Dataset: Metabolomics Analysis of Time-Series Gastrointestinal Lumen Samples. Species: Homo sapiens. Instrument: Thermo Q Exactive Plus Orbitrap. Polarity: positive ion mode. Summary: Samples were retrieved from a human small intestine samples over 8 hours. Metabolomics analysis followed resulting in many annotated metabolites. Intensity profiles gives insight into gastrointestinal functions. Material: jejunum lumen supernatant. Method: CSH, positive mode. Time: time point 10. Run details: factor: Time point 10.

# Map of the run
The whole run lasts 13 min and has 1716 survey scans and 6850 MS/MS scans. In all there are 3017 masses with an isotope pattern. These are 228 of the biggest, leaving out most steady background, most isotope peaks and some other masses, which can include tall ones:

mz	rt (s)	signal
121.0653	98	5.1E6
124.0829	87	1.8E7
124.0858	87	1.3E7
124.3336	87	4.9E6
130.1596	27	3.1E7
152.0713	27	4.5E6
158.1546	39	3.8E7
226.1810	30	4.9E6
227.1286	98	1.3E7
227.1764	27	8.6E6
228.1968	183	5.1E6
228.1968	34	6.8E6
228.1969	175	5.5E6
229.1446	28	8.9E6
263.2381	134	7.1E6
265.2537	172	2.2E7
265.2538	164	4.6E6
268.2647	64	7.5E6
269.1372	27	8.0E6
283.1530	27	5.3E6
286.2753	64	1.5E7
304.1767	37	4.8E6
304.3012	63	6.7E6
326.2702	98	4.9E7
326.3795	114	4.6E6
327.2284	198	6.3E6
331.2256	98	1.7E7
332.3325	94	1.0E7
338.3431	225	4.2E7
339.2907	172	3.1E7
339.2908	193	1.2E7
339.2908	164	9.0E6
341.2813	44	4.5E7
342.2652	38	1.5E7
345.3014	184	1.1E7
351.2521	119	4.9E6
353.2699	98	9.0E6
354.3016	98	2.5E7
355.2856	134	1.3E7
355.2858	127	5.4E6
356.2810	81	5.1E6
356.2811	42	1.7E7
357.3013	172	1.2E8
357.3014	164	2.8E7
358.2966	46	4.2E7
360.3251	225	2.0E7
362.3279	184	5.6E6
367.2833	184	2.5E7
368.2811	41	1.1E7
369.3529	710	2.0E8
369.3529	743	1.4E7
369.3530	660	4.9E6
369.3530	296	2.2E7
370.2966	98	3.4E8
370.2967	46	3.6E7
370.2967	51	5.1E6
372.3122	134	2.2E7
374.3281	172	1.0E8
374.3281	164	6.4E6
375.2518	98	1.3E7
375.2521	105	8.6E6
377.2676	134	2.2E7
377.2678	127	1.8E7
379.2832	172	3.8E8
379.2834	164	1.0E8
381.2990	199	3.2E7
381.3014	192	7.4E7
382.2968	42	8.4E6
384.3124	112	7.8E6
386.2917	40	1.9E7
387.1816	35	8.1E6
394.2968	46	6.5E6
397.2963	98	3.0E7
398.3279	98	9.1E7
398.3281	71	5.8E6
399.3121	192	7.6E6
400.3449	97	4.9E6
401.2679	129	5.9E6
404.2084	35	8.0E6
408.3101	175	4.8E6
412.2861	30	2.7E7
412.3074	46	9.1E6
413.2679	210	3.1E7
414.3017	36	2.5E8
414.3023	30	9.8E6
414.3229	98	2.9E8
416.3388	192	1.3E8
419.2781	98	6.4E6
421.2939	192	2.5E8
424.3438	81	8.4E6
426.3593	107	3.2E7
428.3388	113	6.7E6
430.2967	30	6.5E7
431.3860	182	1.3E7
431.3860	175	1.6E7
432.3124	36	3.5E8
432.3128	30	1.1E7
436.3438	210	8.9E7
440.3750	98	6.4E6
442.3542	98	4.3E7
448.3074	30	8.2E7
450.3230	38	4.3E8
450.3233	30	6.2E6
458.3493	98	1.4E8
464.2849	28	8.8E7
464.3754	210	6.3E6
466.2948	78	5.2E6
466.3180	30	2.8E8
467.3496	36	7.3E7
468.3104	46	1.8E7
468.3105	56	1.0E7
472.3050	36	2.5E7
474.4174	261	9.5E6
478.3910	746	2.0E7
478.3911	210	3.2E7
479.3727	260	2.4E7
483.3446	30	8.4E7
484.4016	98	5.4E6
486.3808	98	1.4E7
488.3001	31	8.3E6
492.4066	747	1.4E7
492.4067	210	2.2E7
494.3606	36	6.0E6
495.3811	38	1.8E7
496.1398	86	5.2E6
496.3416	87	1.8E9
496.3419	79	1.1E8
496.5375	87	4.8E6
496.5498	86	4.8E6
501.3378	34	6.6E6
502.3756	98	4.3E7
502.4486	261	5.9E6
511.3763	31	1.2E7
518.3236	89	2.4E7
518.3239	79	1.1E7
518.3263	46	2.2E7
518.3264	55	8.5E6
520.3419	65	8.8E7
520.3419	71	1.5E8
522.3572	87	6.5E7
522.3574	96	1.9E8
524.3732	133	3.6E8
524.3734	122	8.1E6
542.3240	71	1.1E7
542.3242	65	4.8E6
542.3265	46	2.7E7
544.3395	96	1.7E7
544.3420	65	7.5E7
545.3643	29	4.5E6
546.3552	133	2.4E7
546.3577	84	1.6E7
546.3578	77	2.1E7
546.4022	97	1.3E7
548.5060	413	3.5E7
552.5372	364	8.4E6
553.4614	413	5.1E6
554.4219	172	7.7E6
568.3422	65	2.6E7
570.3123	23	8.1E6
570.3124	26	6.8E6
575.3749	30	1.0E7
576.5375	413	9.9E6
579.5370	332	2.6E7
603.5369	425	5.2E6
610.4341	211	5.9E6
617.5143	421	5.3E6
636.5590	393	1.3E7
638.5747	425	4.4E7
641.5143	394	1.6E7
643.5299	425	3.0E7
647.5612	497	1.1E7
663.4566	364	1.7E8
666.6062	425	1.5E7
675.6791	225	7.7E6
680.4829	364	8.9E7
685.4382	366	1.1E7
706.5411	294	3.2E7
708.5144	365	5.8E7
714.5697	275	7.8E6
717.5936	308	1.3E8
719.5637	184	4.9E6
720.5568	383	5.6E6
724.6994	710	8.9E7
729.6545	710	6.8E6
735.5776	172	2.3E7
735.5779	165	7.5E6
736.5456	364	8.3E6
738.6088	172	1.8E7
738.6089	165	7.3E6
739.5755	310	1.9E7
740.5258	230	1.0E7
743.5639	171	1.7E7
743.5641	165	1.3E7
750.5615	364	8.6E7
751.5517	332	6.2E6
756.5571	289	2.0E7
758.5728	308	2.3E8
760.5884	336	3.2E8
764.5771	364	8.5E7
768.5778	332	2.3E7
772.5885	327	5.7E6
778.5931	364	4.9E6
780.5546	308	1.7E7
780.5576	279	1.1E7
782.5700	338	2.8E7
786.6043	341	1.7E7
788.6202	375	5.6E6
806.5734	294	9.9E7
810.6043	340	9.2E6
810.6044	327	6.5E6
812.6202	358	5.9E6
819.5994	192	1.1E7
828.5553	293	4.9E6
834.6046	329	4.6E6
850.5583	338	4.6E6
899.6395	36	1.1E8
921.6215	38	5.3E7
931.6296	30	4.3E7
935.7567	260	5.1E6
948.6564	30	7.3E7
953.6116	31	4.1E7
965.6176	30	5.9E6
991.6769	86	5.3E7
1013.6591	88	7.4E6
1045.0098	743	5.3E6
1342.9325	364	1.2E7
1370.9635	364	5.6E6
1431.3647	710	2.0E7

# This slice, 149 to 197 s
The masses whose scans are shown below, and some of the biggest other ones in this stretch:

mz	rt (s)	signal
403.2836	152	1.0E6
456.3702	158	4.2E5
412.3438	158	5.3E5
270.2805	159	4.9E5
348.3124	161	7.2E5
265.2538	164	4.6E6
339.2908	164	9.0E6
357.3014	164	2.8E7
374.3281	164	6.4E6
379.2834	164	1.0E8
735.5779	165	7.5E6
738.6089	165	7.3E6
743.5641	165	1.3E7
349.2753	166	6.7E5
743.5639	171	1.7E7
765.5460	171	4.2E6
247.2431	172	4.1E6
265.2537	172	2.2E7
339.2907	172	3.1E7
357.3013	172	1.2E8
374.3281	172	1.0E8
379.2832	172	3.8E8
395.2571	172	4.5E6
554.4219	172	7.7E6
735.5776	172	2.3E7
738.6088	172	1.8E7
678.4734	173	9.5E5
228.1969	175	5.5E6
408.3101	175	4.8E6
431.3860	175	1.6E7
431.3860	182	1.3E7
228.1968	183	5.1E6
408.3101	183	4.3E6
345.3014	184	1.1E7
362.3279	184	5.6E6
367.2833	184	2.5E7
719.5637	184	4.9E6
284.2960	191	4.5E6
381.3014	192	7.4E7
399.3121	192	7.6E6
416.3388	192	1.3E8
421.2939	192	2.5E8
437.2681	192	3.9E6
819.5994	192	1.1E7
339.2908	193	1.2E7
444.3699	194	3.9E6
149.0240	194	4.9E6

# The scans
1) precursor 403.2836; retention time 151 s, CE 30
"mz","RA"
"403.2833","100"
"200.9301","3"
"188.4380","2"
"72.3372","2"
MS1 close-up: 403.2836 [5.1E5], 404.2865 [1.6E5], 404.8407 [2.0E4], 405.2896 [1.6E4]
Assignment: Composition C23H40NaO4+; not identified further. Another ion of the same compound would help confirm this.

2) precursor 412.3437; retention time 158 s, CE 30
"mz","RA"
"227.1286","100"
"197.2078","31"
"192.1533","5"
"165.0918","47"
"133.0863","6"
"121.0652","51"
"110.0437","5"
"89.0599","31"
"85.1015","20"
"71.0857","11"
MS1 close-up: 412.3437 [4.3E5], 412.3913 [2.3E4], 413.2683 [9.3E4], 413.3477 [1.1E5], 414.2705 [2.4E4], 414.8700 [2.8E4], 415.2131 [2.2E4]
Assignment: Composition C24H46NO4+; not identified further.
Fragment ions: 227.1286 C12H19O4+ | 165.0918 C10H13O2+ | 121.0652 C8H9O+ | 85.1015 C6H13+ | 71.0857 C5H11+

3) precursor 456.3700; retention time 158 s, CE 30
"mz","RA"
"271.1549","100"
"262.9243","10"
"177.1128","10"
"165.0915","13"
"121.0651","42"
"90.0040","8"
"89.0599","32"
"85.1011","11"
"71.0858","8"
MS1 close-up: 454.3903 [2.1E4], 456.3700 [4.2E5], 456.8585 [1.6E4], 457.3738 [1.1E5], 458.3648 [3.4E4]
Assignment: Composition C26H50NO5+; not identified further.
Fragment ions: 271.1549 C14H23O5+ | 165.0915 C10H13O2+ | 121.0651 C8H9O+ | 85.1011 C6H13+ | 71.0858 C5H11+

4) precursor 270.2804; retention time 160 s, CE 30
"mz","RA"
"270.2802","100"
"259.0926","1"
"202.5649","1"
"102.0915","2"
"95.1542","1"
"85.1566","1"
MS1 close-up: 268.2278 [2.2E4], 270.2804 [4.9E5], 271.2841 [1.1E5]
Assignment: Composition C17H36NO+; not identified further. This scan alone may not settle the call.

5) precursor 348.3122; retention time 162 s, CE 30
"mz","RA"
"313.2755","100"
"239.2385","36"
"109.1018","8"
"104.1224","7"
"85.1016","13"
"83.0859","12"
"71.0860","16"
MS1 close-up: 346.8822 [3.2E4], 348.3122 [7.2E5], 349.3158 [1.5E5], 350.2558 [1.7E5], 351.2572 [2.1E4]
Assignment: Tentative: MG 16:0 (C19H38O4, [M+NH4]+). Branching and the place of the chain on the backbone are not determined. Compound class: monoacylglycerol.
Fragment ions: 313.2755 C19H37O3+ (loss of H2O + NH3) | 239.2385 C16H31O+ | 109.1018 C8H13+ | 85.1016 C6H13+ | 83.0859 C6H11+ | 71.0860 C5H11+

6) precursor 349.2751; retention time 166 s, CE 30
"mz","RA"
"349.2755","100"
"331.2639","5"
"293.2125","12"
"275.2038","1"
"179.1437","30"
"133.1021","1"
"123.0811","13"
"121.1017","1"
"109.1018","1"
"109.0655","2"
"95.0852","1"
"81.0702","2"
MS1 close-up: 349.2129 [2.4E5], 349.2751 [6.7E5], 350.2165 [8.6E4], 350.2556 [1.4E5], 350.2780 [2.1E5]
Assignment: Composition C22H37O3+; not identified further.
Fragment ions: 349.2755 C22H37O3+ precursor | 331.2639 C22H35O2+ (loss of H2O) | 293.2125 C18H29O3+ (loss of C4H8) | 179.1437 C12H19O+ | 123.0811 C8H11O+ | 109.1018 C8H13+ | 109.0655 C7H9O+ | 95.0852 C7H11+ | 81.0702 C6H9+

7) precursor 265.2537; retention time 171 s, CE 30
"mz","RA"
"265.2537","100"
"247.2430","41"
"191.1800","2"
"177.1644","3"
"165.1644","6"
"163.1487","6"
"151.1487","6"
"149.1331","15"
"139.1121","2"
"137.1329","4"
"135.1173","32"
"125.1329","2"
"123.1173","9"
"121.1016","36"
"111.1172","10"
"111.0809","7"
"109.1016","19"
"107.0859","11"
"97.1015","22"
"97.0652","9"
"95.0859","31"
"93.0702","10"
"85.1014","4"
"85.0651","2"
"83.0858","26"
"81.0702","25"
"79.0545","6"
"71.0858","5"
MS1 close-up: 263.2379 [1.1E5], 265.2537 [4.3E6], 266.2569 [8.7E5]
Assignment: Composition C18H33O+; not identified further. Class: Fatty Acyls.
Fragment ions: 265.2537 C18H33O+ precursor | 247.2430 C18H31+ (loss of H2O) | 191.1800 C14H23+ (loss of C4H10O) | 177.1644 C13H21+ (loss of C5H12O) | 165.1644 C12H21+ | 163.1487 C12H19+ | 151.1487 C11H19+ | 149.1331 C11H17+ | 139.1121 C9H15O+ | 137.1329 C10H17+ | 135.1173 C10H15+ | 125.1329 C9H17+ | 123.1173 C9H15+ | 121.1016 C9H13+ | 111.1172 C8H15+ | 111.0809 C7H11O+ | 109.1016 C8H13+ | 107.0859 C8H11+ | 97.1015 C7H13+ | 97.0652 C6H9O+ | 95.0859 C7H11+ | 93.0702 C7H9+ | 85.1014 C6H13+ | 85.0651 C5H9O+ | 83.0858 C6H11+ | 81.0702 C6H9+ | 79.0545 C6H7+ | 71.0858 C5H11+

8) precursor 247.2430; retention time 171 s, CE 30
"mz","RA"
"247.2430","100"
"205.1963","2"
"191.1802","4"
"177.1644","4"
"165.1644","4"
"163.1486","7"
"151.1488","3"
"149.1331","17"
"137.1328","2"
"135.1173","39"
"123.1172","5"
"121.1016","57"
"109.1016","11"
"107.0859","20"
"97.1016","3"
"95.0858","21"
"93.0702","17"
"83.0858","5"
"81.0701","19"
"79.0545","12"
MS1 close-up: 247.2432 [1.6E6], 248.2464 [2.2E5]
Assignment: Comes out with scan 7, which has this ion among its fragments, so it may be a piece broken off in the ion source. From this scan alone: Composition C18H31+; not identified further.
Fragment ions: 247.2430 C18H31+ precursor | 191.1802 C14H23+ (loss of C4H8) | 177.1644 C13H21+ (loss of C5H10) | 165.1644 C12H21+ (loss of C6H10) | 163.1486 C12H19+ (loss of C6H12) | 151.1488 C11H19+ (loss of C7H12) | 149.1331 C11H17+ (loss of C7H14) | 137.1328 C10H17+ | 135.1173 C10H15+ | 123.1172 C9H15+ | 121.1016 C9H13+ | 109.1016 C8H13+ | 107.0859 C8H11+ | 97.1016 C7H13+ | 95.0858 C7H11+ | 93.0702 C7H9+ | 83.0858 C6H11+ | 81.0701 C6H9+ | 79.0545 C6H7+

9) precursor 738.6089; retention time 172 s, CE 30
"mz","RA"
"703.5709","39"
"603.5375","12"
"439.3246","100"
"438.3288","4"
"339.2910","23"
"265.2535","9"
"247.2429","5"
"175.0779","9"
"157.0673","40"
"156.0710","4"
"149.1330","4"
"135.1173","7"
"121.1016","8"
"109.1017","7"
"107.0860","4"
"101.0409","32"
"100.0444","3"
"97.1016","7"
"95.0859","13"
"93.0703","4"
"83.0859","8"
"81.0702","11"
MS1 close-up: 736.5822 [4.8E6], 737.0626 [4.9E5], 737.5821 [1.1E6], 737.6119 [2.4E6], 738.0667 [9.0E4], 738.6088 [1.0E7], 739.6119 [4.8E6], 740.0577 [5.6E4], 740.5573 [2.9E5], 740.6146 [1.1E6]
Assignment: Neutral losses: H2O + NH3 to 703.5709. Low-mass fragments fit 135.1173 C10H15+, 121.1016 C9H13+, 109.1017 C8H13+, 97.1016 C7H13+, 95.0859 C7H11+, 83.0859 C6H11+, 81.0702 C6H9+.

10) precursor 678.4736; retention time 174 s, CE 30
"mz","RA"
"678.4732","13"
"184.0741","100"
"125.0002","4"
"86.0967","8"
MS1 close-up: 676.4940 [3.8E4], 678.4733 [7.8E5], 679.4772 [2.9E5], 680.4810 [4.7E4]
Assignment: Composition C35H69NO9P+; not identified further. Class: Glycerophospholipids.
Fragment ions: 678.4732 C35H69NO9P+ precursor | 184.0741 C5H15NO4P+ | 125.0002 C2H6O4P+ | 86.0967 C5H12N+

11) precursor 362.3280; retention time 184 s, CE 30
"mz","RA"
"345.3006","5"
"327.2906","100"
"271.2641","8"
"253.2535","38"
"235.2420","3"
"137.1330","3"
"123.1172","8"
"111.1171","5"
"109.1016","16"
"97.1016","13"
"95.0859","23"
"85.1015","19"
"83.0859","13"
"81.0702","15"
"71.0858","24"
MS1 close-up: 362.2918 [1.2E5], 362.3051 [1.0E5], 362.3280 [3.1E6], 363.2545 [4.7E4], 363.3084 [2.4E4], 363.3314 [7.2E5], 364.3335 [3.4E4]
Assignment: [M+NH4]+ of C20H40O4. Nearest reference: MG 17:0; the fit is partial. The spectrum gives chain length, not branching or attachment site. Belongs to monoacylglycerol.
Fragment ions: 327.2906 C20H39O3+ (loss of H2O + NH3) | 123.1172 C9H15+ | 95.0859 C7H11+ | 85.1015 C6H13+ | 83.0859 C6H11+ | 81.0702 C6H9+ | 71.0858 C5H11+

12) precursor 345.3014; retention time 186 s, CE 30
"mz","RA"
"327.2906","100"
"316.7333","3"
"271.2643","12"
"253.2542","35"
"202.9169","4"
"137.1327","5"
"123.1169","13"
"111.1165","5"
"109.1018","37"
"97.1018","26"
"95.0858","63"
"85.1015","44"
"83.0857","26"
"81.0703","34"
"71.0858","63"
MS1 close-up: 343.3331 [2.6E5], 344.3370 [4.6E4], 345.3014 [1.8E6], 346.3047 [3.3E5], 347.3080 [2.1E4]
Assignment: Elutes with scan 11, and together they fit one molecule, C20H40O4, as [M+NH4]+ there and [M+H]+ here. Probably MG 17:0, C20H40O4, as [M+H]+.
Fragment ions: 327.2906 C20H39O3+ (loss of H2O) | 271.2643 C17H35O2+ (loss of C3H6O2) | 253.2542 C17H33O+ (loss of C3H8O3) | 137.1327 C10H17+ | 123.1169 C9H15+ | 111.1165 C8H15+ | 109.1018 C8H13+ | 97.1018 C7H13+ | 95.0858 C7H11+ | 85.1015 C6H13+ | 83.0857 C6H11+ | 81.0703 C6H9+ | 71.0858 C5H11+

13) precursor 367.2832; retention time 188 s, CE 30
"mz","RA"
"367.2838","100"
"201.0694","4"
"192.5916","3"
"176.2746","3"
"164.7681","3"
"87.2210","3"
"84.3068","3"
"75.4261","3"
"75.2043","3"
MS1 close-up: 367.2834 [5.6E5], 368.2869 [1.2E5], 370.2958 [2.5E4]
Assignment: Elutes with scan 12, and the two masses fit one molecule, C20H40O4, as [M+H]+ there and [M+Na]+ here. That would make the ion C20H40NaO4+.

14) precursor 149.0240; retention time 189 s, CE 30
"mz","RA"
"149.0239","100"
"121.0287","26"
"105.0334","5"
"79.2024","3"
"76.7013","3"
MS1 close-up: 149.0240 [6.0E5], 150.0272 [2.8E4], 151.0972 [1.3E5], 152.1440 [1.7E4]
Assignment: Composition C8H5O3+; not identified further. May be an in-source fragment.
Fragment ions: 149.0239 C8H5O3+ precursor | 121.0287 C7H5O2+ (loss of CO) | 105.0334 C7H5O+ (loss of CO2)

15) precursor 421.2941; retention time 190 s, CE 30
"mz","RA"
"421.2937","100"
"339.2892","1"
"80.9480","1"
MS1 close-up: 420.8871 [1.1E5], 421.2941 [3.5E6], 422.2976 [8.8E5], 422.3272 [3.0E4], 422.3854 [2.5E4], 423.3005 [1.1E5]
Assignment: Tentative composition C23H42NaO5+.
Fragment ions: 421.2937 C23H42NaO5+ precursor | 339.2892 C19H40NaO3+ (loss of C4H2O2)

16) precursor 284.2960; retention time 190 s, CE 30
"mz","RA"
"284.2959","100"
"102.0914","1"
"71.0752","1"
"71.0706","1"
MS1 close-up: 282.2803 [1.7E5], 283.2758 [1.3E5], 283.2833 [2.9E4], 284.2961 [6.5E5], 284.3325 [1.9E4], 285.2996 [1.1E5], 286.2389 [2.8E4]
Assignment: Tentative composition C18H38NO+.

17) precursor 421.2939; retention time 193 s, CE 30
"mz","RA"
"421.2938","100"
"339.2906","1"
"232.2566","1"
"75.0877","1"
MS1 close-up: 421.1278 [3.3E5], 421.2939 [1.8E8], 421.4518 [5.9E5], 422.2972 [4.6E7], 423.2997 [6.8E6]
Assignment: Composition C23H42NaO5+; not identified further. Another ion of the same compound would help confirm this.

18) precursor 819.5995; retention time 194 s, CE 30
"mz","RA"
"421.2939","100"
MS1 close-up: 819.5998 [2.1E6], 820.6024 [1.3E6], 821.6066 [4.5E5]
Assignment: Comes out with scan 15, and the two masses fit one molecule, C23H42O5, as [M+Na]+ there and [2M+Na]+ here. The ion is then C46H84NaO10+.
Fragment ions: 421.2939 C23H42NaO5+

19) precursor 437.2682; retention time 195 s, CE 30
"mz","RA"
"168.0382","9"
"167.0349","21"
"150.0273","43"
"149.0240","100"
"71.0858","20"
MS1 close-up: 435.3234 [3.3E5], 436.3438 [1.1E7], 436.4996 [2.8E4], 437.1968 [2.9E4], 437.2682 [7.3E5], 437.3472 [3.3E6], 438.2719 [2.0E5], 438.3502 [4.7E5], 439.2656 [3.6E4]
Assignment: Appears at about the same time as scan 15, and together they fit one molecule, C23H42O5, as [M+Na]+ there and [M+K]+ here. So this ion is probably C23H42KO5+.

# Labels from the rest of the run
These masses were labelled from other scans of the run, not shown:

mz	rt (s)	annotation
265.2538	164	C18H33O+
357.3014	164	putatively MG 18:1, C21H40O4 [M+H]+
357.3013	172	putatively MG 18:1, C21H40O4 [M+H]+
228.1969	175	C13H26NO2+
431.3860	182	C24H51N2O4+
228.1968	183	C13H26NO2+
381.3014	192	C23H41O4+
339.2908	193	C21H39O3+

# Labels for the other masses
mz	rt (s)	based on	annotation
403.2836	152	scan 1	probably C23H40NaO4+
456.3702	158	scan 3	C26H50NO5+
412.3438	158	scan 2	C24H46NO4+
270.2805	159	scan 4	probably C17H36NO+
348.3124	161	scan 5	tentatively MG 16:0 or an isomer, C19H38O4 [M+NH4]+
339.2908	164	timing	probably [M+H-H2O]+ of the molecule that gives 357.3014 (putatively MG 18:1)
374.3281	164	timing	probably [M+NH4]+ of the molecule that gives 357.3014 (putatively MG 18:1)
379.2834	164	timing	probably [M+Na]+ of the molecule that gives 357.3014 (putatively MG 18:1)
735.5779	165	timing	probably [2M+Na]+ of the molecule that gives 357.3014 (putatively MG 18:1)
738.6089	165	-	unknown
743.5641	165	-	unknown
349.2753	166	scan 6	C22H37O3+
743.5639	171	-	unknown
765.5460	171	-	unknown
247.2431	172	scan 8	C18H31+
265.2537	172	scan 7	C18H33O+
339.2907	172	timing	probably [M+H-H2O]+ of the molecule that gives 357.3013 (putatively MG 18:1)
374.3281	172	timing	probably [M+NH4]+ of the molecule that gives 357.3013 (putatively MG 18:1)
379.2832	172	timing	probably [M+Na]+ of the molecule that gives 357.3013 (putatively MG 18:1)
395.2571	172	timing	probably [M+K]+ of the molecule that gives 357.3013 (putatively MG 18:1)
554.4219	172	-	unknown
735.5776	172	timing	probably [2M+Na]+ of the molecule that gives 357.3013 (putatively MG 18:1)
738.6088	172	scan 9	unknown
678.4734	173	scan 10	C35H69NO9P+
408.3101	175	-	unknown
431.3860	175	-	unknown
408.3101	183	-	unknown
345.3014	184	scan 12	likely MG 17:0, C20H40O4 [M+H]+
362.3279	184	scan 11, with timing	probably [M+NH4]+ of the molecule that gives 345.3014 (likely MG 17:0)
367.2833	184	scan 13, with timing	probably [M+Na]+ of the molecule that gives 345.3014 (likely MG 17:0)
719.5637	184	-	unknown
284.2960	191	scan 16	tentatively C18H38NO+
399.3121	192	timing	probably [M+H]+ of the molecule that gives 421.2939 (tentatively C23H42O5)
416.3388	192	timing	probably [M+NH4]+ of the molecule that gives 421.2939 (tentatively C23H42O5)
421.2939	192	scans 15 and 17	tentatively C23H42NaO5+, which with 399.3121, 416.3388, 437.2681 and 819.5994 fits [M+Na]+ of C23H42O5
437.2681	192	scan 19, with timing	probably [M+K]+ of the molecule that gives 421.2939 (tentatively C23H42O5)
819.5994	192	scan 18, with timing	probably [2M+Na]+ of the molecule that gives 421.2939 (tentatively C23H42O5)
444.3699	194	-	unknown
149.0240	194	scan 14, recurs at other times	C8H5O3+ (perhaps background, or a peak's tail)

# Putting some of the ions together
- At 164 s, 5 masses probably come from one molecule, putatively MG 18:1 (C21H40O4): 357.3014 [M+H]+, 379.2834 [M+Na]+, 374.3281 [M+NH4]+, 339.2908 [M+H-H2O]+ and 735.5779 [2M+Na]+.
- At 172 s, 6 masses probably come from one molecule, putatively MG 18:1 (C21H40O4): 357.3013 [M+H]+, 379.2832 [M+Na]+, 374.3281 [M+NH4]+, 395.2571 [M+K]+, 339.2907 [M+H-H2O]+ and 735.5776 [2M+Na]+.
- At 184 s, 3 masses probably come from one molecule, likely MG 17:0 (C20H40O4): 345.3014 [M+H]+, 367.2833 [M+Na]+ and 362.3279 [M+NH4]+.
- At 192 s, 5 masses probably come from one molecule, C23H42O5: 421.2939 [M+Na]+, 399.3121 [M+H]+, 416.3388 [M+NH4]+, 437.2681 [M+K]+ and 819.5994 [2M+Na]+.